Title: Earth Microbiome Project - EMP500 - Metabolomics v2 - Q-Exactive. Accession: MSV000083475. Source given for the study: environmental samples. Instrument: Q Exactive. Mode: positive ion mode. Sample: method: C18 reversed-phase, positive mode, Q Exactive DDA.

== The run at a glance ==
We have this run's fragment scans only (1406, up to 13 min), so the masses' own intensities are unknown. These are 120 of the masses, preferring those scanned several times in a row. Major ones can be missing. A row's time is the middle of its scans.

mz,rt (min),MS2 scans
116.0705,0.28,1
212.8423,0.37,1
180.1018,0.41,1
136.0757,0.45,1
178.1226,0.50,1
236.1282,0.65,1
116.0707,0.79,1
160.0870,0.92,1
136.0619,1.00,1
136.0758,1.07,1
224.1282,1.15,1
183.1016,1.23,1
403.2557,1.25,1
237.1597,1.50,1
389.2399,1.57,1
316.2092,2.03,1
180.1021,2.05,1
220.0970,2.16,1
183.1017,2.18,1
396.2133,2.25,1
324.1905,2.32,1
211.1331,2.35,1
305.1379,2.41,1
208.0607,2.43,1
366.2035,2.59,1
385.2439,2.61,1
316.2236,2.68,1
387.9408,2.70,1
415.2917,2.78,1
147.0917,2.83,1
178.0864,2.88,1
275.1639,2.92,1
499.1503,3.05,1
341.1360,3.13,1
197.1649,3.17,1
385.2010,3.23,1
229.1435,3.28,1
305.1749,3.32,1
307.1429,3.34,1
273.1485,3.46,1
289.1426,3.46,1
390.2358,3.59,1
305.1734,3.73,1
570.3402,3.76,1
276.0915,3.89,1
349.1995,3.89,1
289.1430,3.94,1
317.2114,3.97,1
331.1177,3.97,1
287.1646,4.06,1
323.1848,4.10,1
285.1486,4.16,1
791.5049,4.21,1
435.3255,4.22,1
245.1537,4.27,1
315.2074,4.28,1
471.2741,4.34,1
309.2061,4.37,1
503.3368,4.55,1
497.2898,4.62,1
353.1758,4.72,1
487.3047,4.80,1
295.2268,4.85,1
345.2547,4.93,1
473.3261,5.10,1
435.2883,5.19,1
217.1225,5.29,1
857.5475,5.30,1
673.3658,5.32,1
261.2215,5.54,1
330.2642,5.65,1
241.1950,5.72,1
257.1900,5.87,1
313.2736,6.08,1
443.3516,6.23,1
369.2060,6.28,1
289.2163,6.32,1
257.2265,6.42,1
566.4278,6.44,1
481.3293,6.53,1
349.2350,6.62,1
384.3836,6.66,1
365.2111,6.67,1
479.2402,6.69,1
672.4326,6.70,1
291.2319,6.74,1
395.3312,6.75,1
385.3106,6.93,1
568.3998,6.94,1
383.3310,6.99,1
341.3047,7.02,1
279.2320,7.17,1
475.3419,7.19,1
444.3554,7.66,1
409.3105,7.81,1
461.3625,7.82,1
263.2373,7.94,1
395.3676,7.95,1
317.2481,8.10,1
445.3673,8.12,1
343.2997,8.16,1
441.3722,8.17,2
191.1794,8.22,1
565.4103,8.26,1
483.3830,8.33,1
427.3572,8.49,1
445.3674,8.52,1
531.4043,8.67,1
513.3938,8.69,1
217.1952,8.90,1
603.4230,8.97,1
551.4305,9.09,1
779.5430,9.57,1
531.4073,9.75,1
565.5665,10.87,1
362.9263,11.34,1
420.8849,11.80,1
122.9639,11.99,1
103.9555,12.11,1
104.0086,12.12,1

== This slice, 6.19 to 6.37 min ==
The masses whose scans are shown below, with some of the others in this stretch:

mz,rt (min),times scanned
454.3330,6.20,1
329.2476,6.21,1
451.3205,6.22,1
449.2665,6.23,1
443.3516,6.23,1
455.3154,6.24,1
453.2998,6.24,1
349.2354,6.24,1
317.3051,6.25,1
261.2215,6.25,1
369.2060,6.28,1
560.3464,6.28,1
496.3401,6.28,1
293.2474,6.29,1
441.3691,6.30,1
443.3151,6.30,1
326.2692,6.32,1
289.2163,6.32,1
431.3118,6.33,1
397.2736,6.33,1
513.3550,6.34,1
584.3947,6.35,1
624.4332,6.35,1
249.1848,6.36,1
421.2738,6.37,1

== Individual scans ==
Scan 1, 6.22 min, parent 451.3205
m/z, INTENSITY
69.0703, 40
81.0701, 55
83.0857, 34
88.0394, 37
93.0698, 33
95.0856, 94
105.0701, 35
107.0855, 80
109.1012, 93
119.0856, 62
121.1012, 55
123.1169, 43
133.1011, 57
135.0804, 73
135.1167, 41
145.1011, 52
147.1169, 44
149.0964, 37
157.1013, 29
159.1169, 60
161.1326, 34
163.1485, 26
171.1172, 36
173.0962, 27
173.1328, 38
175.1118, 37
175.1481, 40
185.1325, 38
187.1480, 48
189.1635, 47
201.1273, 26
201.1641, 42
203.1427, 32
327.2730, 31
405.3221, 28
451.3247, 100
Fragments with one fitting formula: 171.1172 C13H15+, 163.1485 C12H19+, 157.1013 C12H13+, 149.0964 C10H13O+, 135.0804 C9H11O+, 119.0856 C9H11+, 109.1012 C8H13+, 107.0855 C8H11+, 105.0701 C8H9+, 95.0856 C7H11+, 93.0698 C7H9+, 88.0394 C3H6NO2+, 83.0857 C6H11+, 81.0701 C6H9+, 69.0703 C5H9+. No confident formula. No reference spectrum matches.

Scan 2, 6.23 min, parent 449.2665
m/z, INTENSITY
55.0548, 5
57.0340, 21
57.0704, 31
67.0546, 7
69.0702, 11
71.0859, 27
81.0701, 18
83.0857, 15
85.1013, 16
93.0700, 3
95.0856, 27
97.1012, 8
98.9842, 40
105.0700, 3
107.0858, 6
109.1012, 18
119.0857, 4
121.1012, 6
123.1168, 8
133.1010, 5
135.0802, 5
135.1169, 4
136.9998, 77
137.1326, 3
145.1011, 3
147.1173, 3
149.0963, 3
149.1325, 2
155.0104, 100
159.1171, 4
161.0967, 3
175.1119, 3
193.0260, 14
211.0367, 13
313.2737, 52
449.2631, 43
Ion formula probably C21H41N2O6S+. This ion alone may not settle the call.

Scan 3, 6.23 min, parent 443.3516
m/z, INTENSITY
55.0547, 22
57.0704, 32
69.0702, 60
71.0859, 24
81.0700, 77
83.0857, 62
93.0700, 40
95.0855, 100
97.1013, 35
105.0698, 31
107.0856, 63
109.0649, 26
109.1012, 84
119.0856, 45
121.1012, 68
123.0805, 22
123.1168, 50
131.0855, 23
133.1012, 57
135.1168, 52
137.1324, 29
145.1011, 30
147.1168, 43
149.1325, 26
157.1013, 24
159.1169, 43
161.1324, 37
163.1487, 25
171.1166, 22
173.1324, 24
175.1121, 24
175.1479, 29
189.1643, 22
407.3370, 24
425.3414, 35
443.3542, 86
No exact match. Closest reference: Ergosterol peroxide, CC(C)C(C)C=CC(C)C1CCC2C1(C)CCC1C23C=CC2(CC(O)CCC12C)OO3 ([M+H]+ 429.3363), shifted by +14.0157 (+CH2). (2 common, 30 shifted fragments) Likely C29H46O3, observed as [M+H]+. Probably one more CH2 (methylated form or homolog); the site is not known. The formula is firmer than the structure.
Peak formulas, by exact mass: 443.3542 C29H47O3+ (precursor) | 175.1121 C12H15O+ | 171.1166 C13H15+ | 157.1013 C12H13+ | 149.1325 C11H17+ | 137.1324 C10H17+ | 131.0855 C10H11+ | 123.0805 C8H11O+ | 119.0856 C9H11+ | 109.1012 C8H13+ | 109.0649 C7H9O+ | 107.0856 C8H11+ | 105.0698 C8H9+ | 97.1013 C7H13+ | 95.0855 C7H11+ | 93.0700 C7H9+ | 83.0857 C6H11+ | 81.0700 C6H9+ | 71.0859 C5H11+ | 69.0702 C5H9+ | 57.0704 C4H9+ | 55.0547 C4H7+

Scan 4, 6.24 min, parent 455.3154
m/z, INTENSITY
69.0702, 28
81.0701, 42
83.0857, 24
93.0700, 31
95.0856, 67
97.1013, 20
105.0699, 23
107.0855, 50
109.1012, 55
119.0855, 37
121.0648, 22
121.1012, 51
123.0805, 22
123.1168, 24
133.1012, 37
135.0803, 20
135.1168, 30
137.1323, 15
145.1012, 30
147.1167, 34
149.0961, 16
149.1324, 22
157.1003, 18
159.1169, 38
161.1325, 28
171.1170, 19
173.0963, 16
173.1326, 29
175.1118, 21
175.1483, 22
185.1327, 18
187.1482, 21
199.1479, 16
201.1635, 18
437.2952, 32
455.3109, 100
Candidate ion formulas, none certain: C29H43O4+, score 0.88. Assuming C29H43O4+: peaks explained: 201.1635 C15H21+, 199.1479 C15H19+, 187.1482 C14H19+, 185.1327 C14H17+, 175.1483 C13H19+, 175.1118 C12H15O+, 173.0963 C12H13O+, 171.1170 C13H15+, 157.1003 C12H13+, 149.1324 C11H17+, 149.0961 C10H13O+, 137.1323 C10H17+, 135.0803 C9H11O+, 123.0805 C8H11O+, 121.0648 C8H9O+, 119.0855 C9H11+, 109.1012 C8H13+, 107.0855 C8H11+, 105.0699 C8H9+, 97.1013 C7H13+, 95.0856 C7H11+, 93.0700 C7H9+, 83.0857 C6H11+, 81.0701 C6H9+, 69.0702 C5H9+. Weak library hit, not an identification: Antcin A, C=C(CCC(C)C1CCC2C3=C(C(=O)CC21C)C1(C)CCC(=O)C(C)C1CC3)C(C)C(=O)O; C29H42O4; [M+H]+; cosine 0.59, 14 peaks.

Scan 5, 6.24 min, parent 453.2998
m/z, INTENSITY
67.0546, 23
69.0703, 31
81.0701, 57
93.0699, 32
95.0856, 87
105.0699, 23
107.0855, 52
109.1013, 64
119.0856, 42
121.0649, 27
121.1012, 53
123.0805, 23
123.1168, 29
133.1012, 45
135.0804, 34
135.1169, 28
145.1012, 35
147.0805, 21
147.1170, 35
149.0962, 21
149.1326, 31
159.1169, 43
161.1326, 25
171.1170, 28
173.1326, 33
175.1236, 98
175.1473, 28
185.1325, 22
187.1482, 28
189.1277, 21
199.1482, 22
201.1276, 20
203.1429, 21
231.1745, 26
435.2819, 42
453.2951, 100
Fragments with one fitting formula: 171.1170 C13H15+, 149.1326 C11H17+, 149.0962 C10H13O+, 135.0804 C9H11O+, 123.0805 C8H11O+, 121.0649 C8H9O+, 119.0856 C9H11+, 109.1013 C8H13+, 107.0855 C8H11+, 105.0699 C8H9+, 95.0856 C7H11+, 93.0699 C7H9+, 81.0701 C6H9+, 69.0703 C5H9+, 67.0546 C5H7+. No confident formula. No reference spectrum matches.

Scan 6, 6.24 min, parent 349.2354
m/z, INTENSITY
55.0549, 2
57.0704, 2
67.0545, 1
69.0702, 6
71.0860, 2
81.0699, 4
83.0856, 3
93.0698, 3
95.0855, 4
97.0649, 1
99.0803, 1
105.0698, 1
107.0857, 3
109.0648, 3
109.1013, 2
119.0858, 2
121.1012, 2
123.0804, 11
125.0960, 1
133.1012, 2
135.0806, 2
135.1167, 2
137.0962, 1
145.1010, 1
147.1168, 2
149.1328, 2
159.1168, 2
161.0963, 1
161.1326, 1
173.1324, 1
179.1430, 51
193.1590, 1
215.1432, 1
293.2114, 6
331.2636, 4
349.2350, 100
Ion formula probably C19H34NaO4+.
Peak formulas, by exact mass: 349.2350 C19H34NaO4+ (precursor) | 293.2114 C18H29O3+ | 179.1430 C12H19O+ | 123.0804 C8H11O+ | 119.0858 C9H11+ | 109.1013 C8H13+ | 109.0648 C7H9O+ | 107.0857 C8H11+ | 95.0855 C7H11+ | 93.0698 C7H9+ | 83.0856 C6H11+ | 81.0699 C6H9+ | 69.0702 C5H9+

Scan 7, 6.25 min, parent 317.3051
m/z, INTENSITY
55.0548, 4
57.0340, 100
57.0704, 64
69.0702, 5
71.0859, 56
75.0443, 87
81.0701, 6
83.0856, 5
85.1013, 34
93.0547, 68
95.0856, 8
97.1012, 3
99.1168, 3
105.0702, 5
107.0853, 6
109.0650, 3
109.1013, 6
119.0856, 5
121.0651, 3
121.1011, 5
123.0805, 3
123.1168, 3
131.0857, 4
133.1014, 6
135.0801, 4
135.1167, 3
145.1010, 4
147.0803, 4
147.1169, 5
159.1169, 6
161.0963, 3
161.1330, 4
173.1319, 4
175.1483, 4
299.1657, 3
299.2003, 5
[M+H]+ of MG O-16:0, C19H40O3.
Peak formulas, by exact mass: 109.1013 C8H13+ | 107.0853 C8H11+ | 95.0856 C7H11+ | 93.0547 C3H9O3+ | 85.1013 C6H13+ | 83.0856 C6H11+ | 81.0701 C6H9+ | 75.0443 C3H7O2+ | 71.0859 C5H11+ | 69.0702 C5H9+ | 57.0704 C4H9+ | 57.0340 C3H5O+

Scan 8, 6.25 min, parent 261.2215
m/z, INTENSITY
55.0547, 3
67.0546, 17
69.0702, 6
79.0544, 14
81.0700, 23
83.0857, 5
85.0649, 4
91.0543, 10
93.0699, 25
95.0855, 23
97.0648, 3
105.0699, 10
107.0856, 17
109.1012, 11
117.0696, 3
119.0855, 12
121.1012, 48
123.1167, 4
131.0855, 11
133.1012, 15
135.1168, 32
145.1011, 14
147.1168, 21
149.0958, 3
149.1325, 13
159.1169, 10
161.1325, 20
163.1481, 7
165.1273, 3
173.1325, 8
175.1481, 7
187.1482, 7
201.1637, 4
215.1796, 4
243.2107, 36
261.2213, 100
Ion formula C18H29O+; adduct and structure open.
Peak formulas, by exact mass: 261.2213 C18H29O+ (precursor) | 243.2107 C18H27+ (loss of H2O) | 215.1796 C16H23+ (loss of C2H6O) | 201.1637 C15H21+ (loss of C3H8O) | 187.1482 C14H19+ (loss of C4H10O) | 175.1481 C13H19+ (loss of C5H10O) | 165.1273 C11H17O+ (loss of C7H12) | 163.1481 C12H19+ (loss of C6H10O) | 149.1325 C11H17+ | 149.0958 C10H13O+ | 131.0855 C10H11+ | 119.0855 C9H11+ | 117.0696 C9H9+ | 109.1012 C8H13+ | 107.0856 C8H11+ | 105.0699 C8H9+ | 97.0648 C6H9O+ | 95.0855 C7H11+ | 93.0699 C7H9+ | 91.0543 C7H7+ | 85.0649 C5H9O+ | 83.0857 C6H11+ | 81.0700 C6H9+ | 79.0544 C6H7+ | 69.0702 C5H9+ | 67.0546 C5H7+ | 55.0547 C4H7+

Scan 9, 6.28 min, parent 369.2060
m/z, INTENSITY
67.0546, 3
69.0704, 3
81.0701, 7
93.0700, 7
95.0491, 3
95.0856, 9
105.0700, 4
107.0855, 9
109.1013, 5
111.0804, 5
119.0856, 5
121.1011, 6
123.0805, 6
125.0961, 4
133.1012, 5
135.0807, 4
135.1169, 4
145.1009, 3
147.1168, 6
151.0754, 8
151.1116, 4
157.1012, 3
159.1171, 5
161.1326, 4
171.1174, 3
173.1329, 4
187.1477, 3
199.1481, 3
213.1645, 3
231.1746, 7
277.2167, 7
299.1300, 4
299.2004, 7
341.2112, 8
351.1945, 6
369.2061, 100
Ion formula C23H29O4+; adduct and structure open.
Peak formulas, by exact mass: 369.2061 C23H29O4+ (precursor) | 351.1945 C23H27O3+ (loss of H2O) | 341.2112 C22H29O3+ (loss of CO) | 299.2004 C20H27O2+ (loss of C3H2O2) | 231.1746 C16H23O+ | 213.1645 C16H21+ | 199.1481 C15H19+ | 187.1477 C14H19+ | 171.1174 C13H15+ | 157.1012 C12H13+ | 151.1116 C10H15O+ | 151.0754 C9H11O2+ | 135.0807 C9H11O+ | 125.0961 C8H13O+ | 123.0805 C8H11O+ | 119.0856 C9H11+ | 111.0804 C7H11O+ | 109.1013 C8H13+ | 107.0855 C8H11+ | 105.0700 C8H9+ | 95.0856 C7H11+ | 95.0491 C6H7O+ | 93.0700 C7H9+ | 81.0701 C6H9+ | 69.0704 C5H9+ | 67.0546 C5H7+

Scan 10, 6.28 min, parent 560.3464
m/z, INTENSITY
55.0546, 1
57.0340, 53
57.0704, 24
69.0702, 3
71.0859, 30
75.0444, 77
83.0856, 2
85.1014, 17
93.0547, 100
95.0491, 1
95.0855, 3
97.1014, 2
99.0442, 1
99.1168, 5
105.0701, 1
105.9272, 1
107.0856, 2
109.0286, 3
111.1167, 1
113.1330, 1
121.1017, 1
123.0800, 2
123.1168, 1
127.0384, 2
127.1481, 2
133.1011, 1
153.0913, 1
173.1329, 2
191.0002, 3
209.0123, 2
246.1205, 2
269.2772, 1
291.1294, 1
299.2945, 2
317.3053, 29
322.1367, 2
A weak lead: SQMG O-16:0, C25H50O10S, [M+NH4]+.
Peak formulas, by exact mass: 317.3053 C19H41O3+ | 99.1168 C7H15+ | 93.0547 C3H9O3+ | 85.1014 C6H13+ | 75.0444 C3H7O2+ | 71.0859 C5H11+ | 57.0704 C4H9+ | 57.0340 C3H5O+

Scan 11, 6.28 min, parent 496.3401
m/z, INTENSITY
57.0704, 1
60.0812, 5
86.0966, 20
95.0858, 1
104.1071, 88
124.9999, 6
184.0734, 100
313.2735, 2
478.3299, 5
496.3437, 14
Fragments are those of a lysophosphatidylcholine. Mass fits LPC 16:0, C24H50NO7P, as [M+H]+.
Peak formulas, by exact mass: 496.3437 C24H51NO7P+ (precursor) | 478.3299 C24H49NO6P+ (loss of H2O) | 184.0734 C5H15NO4P+ | 124.9999 C2H6O4P+ | 104.1071 C5H14NO+ | 86.0966 C5H12N+ | 60.0812 C3H10N+

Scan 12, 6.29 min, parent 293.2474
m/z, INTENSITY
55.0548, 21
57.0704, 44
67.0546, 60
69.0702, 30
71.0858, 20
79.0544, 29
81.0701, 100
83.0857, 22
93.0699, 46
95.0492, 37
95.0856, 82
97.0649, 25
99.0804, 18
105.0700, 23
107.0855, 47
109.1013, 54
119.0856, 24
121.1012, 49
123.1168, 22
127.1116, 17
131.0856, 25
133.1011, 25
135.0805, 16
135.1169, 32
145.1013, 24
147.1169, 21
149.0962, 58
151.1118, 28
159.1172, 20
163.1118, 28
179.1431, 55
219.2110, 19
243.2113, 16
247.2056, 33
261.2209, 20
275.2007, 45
A weak lead: FA 18:3 methyl ester, C19H32O2, [M+H]+.
Peak formulas, by exact mass: 261.2209 C18H29O+ (loss of CH4O) | 247.2056 C17H27O+ (loss of C2H6O) | 243.2113 C18H27+ | 219.2110 C16H27+ (loss of C3H6O2) | 179.1431 C12H19O+ | 163.1118 C11H15O+ | 151.1118 C10H15O+ | 149.0962 C10H13O+ | 135.0805 C9H11O+ | 131.0856 C10H11+ | 127.1116 C8H15O+ | 119.0856 C9H11+ | 109.1013 C8H13+ | 107.0855 C8H11+ | 105.0700 C8H9+ | 99.0804 C6H11O+ | 97.0649 C6H9O+ | 95.0856 C7H11+ | 95.0492 C6H7O+ | 93.0699 C7H9+ | 83.0857 C6H11+ | 81.0701 C6H9+ | 79.0544 C6H7+ | 71.0858 C5H11+ | 69.0702 C5H9+ | 67.0546 C5H7+ | 57.0704 C4H9+ | 55.0548 C4H7+

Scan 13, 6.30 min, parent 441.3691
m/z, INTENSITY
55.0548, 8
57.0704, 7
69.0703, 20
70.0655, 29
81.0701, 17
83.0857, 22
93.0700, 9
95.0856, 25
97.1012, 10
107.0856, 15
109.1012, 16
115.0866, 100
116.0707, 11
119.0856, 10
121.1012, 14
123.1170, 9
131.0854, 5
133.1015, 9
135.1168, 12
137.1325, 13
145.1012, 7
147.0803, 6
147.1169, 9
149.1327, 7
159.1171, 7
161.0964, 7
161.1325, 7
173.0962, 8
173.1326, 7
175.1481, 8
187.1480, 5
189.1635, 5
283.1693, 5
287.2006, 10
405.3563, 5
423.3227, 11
Likely formula C25H48N2O4 ([M+H]+, ion C25H49N2O4+). This scan alone may not settle the call.
Peak formulas, by exact mass: 189.1635 C14H21+ | 187.1480 C14H19+ | 175.1481 C13H19+ | 173.0962 C12H13O+ | 161.0964 C11H13O+ | 149.1327 C11H17+ | 147.0803 C10H11O+ | 137.1325 C10H17+ | 131.0854 C10H11+ | 119.0856 C9H11+ | 116.0707 C5H10NO2+ | 115.0866 C5H11N2O+ | 109.1012 C8H13+ | 107.0856 C8H11+ | 97.1012 C7H13+ | 95.0856 C7H11+ | 93.0700 C7H9+ | 83.0857 C6H11+ | 81.0701 C6H9+ | 70.0655 C4H8N+ | 69.0703 C5H9+ | 57.0704 C4H9+ | 55.0548 C4H7+

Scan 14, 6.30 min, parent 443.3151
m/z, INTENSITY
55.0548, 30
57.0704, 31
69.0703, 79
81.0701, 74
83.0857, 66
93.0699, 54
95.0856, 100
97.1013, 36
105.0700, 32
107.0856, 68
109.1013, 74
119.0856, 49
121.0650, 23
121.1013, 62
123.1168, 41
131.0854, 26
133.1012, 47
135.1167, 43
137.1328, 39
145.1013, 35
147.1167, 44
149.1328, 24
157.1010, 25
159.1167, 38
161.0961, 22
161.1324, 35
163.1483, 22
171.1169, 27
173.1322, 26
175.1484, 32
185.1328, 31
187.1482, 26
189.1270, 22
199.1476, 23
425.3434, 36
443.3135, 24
Ion formula C28H43O4+; adduct and structure open.
Peak formulas, by exact mass: 443.3135 C28H43O4+ (precursor) | 199.1476 C15H19+ | 189.1270 C13H17O+ | 187.1482 C14H19+ | 185.1328 C14H17+ | 175.1484 C13H19+ | 171.1169 C13H15+ | 163.1483 C12H19+ | 161.0961 C11H13O+ | 157.1010 C12H13+ | 149.1328 C11H17+ | 137.1328 C10H17+ | 131.0854 C10H11+ | 121.0650 C8H9O+ | 119.0856 C9H11+ | 109.1013 C8H13+ | 107.0856 C8H11+ | 105.0700 C8H9+ | 97.1013 C7H13+ | 95.0856 C7H11+ | 93.0699 C7H9+ | 83.0857 C6H11+ | 81.0701 C6H9+ | 69.0703 C5H9+ | 57.0704 C4H9+ | 55.0548 C4H7+

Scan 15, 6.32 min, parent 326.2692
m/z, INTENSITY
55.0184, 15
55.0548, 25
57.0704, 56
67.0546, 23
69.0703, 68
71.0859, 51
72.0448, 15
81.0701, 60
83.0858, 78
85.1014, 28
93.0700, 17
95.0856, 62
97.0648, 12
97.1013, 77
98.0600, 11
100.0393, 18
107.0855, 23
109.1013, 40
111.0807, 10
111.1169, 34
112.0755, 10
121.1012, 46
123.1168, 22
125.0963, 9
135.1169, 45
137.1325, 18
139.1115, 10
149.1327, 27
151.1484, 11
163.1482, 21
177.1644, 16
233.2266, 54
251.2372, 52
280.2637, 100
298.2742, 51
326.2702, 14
Ion formula C19H36NO3+; adduct and structure open.
Peak formulas, by exact mass: 326.2702 C19H36NO3+ (precursor) | 298.2742 C18H36NO2+ (loss of CO) | 280.2637 C18H34NO+ (loss of CH2O2) | 251.2372 C17H31O+ (loss of C2H5NO2) | 233.2266 C17H29+ (loss of C2H7NO3) | 177.1644 C13H21+ | 163.1482 C12H19+ | 151.1484 C11H19+ | 149.1327 C11H17+ | 139.1115 C9H15O+ | 137.1325 C10H17+ | 125.0963 C8H13O+ | 112.0755 C6H10NO+ | 111.1169 C8H15+ | 111.0807 C7H11O+ | 109.1013 C8H13+ | 107.0855 C8H11+ | 100.0393 C4H6NO2+ | 98.0600 C5H8NO+ | 97.1013 C7H13+ | 97.0648 C6H9O+ | 95.0856 C7H11+ | 93.0700 C7H9+ | 85.1014 C6H13+ | 83.0858 C6H11+ | 81.0701 C6H9+ | 72.0448 C3H6NO+ | 71.0859 C5H11+ | 69.0703 C5H9+ | 67.0546 C5H7+ | 57.0704 C4H9+ | 55.0548 C4H7+ | 55.0184 C3H3O+

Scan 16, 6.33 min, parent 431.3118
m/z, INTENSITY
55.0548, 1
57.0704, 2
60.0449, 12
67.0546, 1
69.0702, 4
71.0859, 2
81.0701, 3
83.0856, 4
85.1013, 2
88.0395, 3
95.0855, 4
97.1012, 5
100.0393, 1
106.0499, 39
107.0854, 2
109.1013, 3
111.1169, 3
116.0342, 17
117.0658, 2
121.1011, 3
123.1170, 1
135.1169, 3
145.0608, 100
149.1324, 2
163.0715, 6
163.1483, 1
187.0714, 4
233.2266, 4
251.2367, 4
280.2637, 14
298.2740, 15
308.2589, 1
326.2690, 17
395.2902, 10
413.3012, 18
Likely formula C22H42N2O6 ([M+H]+, ion C22H43N2O6+).
Peak formulas, by exact mass: 413.3012 C22H41N2O5+ (loss of H2O) | 395.2902 C22H39N2O4+ (loss of 2 H2O) | 326.2690 C19H36NO3+ | 298.2740 C18H36NO2+ | 280.2637 C18H34NO+ | 251.2367 C17H31O+ | 163.0715 C5H11N2O4+ | 145.0608 C5H9N2O3+ | 116.0342 C4H6NO3+ | 106.0499 C3H8NO3+ | 97.1012 C7H13+ | 95.0855 C7H11+ | 60.0449 C2H6NO+

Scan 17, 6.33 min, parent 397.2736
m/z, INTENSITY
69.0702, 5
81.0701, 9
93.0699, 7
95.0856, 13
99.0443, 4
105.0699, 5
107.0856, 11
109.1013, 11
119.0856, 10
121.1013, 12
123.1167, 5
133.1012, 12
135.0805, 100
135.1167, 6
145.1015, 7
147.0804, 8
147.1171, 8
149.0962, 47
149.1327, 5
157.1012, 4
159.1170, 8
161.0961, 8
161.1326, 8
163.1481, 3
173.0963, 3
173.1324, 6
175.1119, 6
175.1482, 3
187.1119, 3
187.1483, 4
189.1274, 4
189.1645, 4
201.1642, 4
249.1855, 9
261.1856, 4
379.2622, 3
Ion formula C26H37O3+; adduct and structure open.
Peak formulas, by exact mass: 249.1855 C16H25O2+ | 189.1645 C14H21+ | 187.1483 C14H19+ | 175.1119 C12H15O+ | 161.0961 C11H13O+ | 157.1012 C12H13+ | 149.1327 C11H17+ | 149.0962 C10H13O+ | 147.0804 C10H11O+ | 135.0805 C9H11O+ | 119.0856 C9H11+ | 109.1013 C8H13+ | 107.0856 C8H11+ | 105.0699 C8H9+ | 99.0443 C5H7O2+ | 95.0856 C7H11+ | 93.0699 C7H9+ | 81.0701 C6H9+ | 69.0702 C5H9+

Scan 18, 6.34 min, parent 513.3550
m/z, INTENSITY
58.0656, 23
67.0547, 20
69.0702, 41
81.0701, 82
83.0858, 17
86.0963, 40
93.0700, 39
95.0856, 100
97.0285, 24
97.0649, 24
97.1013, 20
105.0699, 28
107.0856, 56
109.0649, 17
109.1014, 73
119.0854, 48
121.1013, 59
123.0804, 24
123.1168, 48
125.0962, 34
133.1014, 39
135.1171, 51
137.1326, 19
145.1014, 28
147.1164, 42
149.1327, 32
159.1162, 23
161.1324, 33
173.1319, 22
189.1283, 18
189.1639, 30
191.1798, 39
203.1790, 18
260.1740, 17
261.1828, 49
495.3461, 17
Fragments with one fitting formula: 149.1327 C11H17+, 137.1326 C10H17+, 125.0962 C8H13O+, 123.0804 C8H11O+, 119.0854 C9H11+, 109.1014 C8H13+, 109.0649 C7H9O+, 107.0856 C8H11+, 105.0699 C8H9+, 97.1013 C7H13+, 97.0649 C6H9O+, 97.0285 C5H5O2+, 95.0856 C7H11+, 93.0700 C7H9+, 86.0963 C5H12N+, 83.0858 C6H11+, 81.0701 C6H9+, 69.0702 C5H9+, 67.0547 C5H7+, 58.0656 C3H8N+. Often a marker: 86.0963 (leucine or isoleucine immonium); isomers are possible. No confident formula. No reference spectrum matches.

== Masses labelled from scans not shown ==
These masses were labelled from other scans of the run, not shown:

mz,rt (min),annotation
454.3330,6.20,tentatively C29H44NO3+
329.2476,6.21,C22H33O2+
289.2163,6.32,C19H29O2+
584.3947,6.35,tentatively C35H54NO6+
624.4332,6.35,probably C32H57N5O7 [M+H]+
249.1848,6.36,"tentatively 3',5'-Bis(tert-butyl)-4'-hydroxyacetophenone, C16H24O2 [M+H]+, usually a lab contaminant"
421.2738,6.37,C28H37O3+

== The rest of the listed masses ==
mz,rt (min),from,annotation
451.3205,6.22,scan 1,unassigned
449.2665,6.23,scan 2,tentatively C21H41N2O6S+
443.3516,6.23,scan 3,probably C29H46O3 [M+H]+
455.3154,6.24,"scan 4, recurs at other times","unassigned (perhaps background, or a peak's tail)"
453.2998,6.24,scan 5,unassigned
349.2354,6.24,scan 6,tentatively C19H34NaO4+
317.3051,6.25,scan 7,"MG O-16:0, C19H40O3 [M+H]+"
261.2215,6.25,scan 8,C18H29O+
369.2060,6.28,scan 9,C23H29O4+
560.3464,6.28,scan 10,"tentatively SQMG O-16:0, C25H50O10S [M+NH4]+"
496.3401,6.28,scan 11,"LPC 16:0, C24H50NO7P [M+H]+"
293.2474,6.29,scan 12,"tentatively FA 18:3 methyl ester, C19H32O2 [M+H]+"
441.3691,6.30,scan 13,probably C25H48N2O4 [M+H]+
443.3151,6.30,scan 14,C28H43O4+
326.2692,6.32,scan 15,C19H36NO3+
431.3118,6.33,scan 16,probably C22H42N2O6 [M+H]+
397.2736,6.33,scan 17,C26H37O3+
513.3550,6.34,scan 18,unassigned